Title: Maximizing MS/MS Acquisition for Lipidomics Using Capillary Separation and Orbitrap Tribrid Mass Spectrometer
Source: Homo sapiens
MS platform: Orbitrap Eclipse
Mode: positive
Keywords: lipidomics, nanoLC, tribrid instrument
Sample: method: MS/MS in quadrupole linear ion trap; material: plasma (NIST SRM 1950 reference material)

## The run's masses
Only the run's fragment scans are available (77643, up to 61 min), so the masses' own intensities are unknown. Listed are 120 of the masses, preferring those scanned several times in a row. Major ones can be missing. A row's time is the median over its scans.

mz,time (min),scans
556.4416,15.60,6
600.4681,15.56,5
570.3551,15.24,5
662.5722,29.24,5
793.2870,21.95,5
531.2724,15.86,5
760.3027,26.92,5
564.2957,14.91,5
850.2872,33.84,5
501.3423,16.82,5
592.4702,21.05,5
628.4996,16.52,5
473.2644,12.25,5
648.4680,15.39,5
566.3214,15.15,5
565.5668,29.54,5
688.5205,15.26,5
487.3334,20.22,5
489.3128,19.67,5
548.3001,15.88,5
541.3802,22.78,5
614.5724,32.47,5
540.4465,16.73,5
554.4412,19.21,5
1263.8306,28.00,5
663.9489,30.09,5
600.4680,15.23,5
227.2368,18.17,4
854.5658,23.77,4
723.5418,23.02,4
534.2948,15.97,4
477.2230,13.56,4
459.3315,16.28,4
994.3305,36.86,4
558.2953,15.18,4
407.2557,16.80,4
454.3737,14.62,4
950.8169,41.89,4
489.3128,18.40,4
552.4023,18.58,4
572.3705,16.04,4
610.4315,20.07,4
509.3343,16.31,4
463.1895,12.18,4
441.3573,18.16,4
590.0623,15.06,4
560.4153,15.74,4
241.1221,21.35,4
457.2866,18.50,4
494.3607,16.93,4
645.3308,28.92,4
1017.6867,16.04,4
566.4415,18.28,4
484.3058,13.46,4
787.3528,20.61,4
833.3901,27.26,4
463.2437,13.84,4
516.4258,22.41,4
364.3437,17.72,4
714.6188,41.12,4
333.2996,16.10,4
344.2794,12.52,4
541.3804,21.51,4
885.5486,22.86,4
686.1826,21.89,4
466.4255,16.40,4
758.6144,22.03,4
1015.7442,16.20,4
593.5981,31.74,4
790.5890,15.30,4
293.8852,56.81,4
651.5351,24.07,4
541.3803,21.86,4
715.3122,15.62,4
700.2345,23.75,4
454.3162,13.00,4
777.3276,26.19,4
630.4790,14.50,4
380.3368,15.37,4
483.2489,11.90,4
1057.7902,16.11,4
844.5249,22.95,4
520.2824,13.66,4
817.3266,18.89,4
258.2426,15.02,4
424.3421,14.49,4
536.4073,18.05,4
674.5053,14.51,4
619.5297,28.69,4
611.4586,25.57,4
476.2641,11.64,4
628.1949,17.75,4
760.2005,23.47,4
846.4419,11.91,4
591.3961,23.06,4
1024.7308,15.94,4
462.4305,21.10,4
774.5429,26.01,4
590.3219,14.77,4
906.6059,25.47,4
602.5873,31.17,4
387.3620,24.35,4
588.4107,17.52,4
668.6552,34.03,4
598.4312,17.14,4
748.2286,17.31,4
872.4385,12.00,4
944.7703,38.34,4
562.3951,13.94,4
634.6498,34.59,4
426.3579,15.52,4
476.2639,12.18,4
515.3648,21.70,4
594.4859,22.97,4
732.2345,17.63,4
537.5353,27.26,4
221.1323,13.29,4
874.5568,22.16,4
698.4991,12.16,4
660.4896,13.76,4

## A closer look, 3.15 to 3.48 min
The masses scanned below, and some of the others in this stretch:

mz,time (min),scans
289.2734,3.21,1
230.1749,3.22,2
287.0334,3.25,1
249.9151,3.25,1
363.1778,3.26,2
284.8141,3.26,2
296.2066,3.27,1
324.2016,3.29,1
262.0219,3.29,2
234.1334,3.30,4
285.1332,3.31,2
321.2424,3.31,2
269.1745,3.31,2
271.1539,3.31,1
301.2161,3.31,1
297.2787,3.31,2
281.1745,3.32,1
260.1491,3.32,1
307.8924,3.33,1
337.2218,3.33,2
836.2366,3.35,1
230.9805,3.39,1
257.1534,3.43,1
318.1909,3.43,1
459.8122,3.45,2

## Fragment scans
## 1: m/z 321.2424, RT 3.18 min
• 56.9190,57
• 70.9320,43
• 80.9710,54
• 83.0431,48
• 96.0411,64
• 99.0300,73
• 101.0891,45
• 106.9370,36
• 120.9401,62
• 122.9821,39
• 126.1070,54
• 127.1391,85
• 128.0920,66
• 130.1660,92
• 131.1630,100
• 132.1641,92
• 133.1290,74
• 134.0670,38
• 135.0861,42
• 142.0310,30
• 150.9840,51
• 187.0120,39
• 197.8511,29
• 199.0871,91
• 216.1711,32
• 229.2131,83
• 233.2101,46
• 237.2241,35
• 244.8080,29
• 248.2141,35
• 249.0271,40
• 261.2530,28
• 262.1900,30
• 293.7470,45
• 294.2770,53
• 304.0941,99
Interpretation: Tentative composition C20H33O3+. Some main peaks are unassigned, so the spectrum may be mixed.

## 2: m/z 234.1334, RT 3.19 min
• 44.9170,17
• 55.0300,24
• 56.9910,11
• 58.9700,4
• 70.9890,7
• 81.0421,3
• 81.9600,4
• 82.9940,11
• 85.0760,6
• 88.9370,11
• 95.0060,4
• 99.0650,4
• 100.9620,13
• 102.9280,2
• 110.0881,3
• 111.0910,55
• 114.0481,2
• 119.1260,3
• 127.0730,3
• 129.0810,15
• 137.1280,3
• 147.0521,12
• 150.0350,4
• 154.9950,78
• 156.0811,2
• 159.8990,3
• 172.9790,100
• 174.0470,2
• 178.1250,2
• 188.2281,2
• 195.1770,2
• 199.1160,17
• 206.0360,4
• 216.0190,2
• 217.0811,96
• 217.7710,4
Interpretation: Tentative composition C10H20NO5+. This scan alone may not settle the call. Some main peaks are unassigned, so the spectrum may be mixed.

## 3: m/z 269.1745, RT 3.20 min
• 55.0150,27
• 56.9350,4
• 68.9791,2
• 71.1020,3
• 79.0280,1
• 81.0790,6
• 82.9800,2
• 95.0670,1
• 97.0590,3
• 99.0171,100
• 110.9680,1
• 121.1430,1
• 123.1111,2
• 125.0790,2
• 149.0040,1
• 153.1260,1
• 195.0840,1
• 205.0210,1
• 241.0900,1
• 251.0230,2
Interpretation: Composition C15H25O4+; not identified further. This scan alone may not settle the call. Some main peaks are unassigned, so the spectrum may be mixed.

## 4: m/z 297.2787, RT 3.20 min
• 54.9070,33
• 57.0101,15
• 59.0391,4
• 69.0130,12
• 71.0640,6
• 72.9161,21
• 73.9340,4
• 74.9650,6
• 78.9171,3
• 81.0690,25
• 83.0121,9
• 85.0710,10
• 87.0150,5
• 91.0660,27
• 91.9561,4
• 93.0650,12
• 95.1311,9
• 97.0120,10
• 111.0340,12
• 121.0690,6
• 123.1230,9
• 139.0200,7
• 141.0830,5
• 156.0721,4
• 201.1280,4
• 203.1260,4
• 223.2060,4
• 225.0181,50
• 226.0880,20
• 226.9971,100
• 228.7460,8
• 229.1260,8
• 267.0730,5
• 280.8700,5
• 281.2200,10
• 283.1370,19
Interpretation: Tentative composition C19H37O2+. Some main peaks are unassigned, so the spectrum may be mixed.

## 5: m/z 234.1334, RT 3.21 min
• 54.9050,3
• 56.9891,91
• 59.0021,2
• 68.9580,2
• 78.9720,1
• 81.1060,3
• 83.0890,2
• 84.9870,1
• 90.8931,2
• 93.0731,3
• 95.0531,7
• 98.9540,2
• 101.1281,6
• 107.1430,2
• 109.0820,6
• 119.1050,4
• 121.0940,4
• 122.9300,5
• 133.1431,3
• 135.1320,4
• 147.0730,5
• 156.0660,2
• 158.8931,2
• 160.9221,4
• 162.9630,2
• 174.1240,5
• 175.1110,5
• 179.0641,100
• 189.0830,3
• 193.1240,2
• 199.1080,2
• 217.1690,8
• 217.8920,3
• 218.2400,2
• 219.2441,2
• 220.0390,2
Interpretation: Tentative composition C10H20NO5+. This scan alone may not settle the call. Some main peaks are unassigned, so the spectrum may be mixed.

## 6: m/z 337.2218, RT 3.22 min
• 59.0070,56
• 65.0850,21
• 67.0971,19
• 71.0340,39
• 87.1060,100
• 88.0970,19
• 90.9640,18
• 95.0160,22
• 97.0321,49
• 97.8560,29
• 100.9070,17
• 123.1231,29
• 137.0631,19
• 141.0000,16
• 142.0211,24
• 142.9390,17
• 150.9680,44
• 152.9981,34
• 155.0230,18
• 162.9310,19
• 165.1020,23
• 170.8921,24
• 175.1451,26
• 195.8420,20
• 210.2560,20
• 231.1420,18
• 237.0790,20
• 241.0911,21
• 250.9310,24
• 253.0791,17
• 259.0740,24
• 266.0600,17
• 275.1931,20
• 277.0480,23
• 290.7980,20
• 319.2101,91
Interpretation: Neutral losses: H2O to 319.2101.

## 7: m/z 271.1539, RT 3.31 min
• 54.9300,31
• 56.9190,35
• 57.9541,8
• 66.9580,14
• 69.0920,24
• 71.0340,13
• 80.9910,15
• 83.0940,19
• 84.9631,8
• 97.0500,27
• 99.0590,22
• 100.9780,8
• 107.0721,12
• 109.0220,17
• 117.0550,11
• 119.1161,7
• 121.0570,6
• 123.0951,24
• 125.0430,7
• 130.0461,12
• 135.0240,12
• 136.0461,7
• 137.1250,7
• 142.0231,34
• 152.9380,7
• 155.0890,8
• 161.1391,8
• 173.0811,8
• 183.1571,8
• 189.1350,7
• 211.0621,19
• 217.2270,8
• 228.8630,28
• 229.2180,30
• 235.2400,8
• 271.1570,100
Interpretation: Not annotated.

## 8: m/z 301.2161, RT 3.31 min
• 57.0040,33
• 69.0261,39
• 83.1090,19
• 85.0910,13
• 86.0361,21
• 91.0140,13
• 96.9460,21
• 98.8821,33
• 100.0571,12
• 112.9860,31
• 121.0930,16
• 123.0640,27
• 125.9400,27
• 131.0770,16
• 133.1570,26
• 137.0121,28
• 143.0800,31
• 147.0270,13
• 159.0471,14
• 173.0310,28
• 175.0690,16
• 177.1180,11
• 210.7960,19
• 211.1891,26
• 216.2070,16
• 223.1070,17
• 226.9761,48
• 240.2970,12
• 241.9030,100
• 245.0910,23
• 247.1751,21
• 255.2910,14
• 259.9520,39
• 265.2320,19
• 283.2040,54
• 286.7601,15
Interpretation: Tentative composition C20H29O2+. Some main peaks are unassigned, so the spectrum may be mixed.

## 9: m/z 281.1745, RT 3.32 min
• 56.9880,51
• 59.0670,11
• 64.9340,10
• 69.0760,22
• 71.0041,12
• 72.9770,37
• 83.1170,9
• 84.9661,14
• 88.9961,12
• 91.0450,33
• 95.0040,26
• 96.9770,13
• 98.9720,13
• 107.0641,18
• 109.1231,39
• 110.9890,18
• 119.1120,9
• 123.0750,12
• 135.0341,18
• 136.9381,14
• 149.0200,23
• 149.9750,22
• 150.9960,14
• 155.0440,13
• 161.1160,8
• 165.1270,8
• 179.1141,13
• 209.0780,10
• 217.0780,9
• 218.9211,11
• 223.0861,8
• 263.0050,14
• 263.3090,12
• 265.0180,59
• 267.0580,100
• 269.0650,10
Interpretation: Tentative composition C16H25O4+. This ion alone may not settle the call. Some main peaks are unassigned, so the spectrum may be mixed.

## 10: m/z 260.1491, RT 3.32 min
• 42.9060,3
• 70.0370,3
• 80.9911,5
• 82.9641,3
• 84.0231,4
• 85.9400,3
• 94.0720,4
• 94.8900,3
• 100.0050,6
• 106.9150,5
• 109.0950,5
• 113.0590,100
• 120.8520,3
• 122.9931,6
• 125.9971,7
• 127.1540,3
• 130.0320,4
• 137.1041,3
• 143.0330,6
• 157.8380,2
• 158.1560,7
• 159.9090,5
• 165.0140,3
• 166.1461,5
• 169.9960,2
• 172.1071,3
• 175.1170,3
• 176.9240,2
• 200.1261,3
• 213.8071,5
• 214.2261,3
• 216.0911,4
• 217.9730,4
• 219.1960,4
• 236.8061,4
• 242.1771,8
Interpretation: Tentative composition C12H22NO5+.
Peak formulas, by exact mass: 143.0330 C6H7O4+ | 113.0590 C6H9O2+

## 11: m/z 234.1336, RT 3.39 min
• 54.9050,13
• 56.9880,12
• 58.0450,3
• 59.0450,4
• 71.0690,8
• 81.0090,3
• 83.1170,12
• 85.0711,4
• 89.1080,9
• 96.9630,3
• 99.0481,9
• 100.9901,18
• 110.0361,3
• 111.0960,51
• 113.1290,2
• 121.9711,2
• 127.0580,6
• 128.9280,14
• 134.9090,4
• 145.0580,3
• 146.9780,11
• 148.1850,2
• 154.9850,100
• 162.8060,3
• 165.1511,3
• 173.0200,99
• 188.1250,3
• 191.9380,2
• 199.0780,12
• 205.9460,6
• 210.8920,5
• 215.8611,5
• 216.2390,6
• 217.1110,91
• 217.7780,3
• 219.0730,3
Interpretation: Tentative composition C10H20NO5+. Some main peaks are unassigned, so the spectrum may be mixed.

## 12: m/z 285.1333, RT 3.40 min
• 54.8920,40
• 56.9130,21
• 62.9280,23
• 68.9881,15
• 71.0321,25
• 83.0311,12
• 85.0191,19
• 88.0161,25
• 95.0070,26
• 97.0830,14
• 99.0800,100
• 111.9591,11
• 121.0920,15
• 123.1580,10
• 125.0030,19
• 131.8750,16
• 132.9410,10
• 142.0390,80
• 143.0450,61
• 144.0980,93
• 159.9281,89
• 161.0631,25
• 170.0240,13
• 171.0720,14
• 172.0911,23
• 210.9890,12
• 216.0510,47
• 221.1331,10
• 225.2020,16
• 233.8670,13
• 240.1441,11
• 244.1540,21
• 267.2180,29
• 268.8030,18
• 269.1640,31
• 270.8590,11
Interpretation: Unknown.

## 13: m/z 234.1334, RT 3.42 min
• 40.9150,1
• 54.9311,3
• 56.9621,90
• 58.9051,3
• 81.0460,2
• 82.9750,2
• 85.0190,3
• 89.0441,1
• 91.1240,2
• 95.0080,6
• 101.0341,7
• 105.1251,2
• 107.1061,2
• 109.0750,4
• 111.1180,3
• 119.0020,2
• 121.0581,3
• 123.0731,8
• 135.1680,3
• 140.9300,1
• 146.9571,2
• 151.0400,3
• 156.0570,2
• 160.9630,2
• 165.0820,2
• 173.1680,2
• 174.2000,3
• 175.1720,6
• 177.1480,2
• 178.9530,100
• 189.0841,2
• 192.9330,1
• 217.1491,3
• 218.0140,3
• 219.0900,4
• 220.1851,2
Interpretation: Tentative composition C10H20NO5+. Some main peaks are unassigned, so the spectrum may be mixed.

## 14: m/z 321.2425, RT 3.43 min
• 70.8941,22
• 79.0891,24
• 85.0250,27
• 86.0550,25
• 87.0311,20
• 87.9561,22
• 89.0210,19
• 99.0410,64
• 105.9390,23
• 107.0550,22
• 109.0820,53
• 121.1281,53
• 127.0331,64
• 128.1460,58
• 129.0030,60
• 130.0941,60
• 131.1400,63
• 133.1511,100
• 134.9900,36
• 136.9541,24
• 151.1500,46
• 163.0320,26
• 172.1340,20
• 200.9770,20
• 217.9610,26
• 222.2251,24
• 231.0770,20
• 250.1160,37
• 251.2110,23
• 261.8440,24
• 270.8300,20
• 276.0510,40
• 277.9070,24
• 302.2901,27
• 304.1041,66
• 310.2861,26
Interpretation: Tentative composition C20H33O3+. Some main peaks are unassigned, so the spectrum may be mixed.

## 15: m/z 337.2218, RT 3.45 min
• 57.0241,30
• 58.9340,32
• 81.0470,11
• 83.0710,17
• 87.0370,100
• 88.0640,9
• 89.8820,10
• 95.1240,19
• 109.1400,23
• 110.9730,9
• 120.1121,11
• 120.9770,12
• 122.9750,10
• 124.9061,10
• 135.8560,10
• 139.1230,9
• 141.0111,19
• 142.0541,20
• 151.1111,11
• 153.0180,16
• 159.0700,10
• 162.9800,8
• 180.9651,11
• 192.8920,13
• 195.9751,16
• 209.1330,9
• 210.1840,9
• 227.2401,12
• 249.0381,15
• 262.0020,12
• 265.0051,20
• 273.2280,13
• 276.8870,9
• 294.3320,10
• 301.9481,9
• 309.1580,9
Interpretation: Not annotated.

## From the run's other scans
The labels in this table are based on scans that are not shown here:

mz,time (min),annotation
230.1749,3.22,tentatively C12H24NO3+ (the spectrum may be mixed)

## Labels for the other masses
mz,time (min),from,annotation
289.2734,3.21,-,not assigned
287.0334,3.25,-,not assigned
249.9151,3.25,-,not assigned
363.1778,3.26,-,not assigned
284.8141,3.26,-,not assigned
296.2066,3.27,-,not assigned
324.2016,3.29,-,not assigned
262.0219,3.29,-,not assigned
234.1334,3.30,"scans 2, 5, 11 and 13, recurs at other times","tentatively C10H20NO5+ (the spectrum may be mixed) (perhaps background, or a peak's tail)"
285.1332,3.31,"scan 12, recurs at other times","not assigned (perhaps background, or a peak's tail)"
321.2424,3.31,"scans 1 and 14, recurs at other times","tentatively C20H33O3+ (the spectrum may be mixed) (perhaps background, or a peak's tail)"
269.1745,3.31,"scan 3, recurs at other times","probably C15H25O4+ (the spectrum may be mixed) (perhaps background, or a peak's tail)"
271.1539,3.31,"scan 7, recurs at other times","not assigned (perhaps background, or a peak's tail)"
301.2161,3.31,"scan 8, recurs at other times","tentatively C20H29O2+ (the spectrum may be mixed) (perhaps background, or a peak's tail)"
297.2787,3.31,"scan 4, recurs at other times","tentatively C19H37O2+ (the spectrum may be mixed) (perhaps background, or a peak's tail)"
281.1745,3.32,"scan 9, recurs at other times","tentatively C16H25O4+ (the spectrum may be mixed) (perhaps background, or a peak's tail)"
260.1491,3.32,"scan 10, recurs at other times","tentatively C12H22NO5+ (perhaps background, or a peak's tail)"
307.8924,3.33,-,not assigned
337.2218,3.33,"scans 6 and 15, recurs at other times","not assigned (perhaps background, or a peak's tail)"
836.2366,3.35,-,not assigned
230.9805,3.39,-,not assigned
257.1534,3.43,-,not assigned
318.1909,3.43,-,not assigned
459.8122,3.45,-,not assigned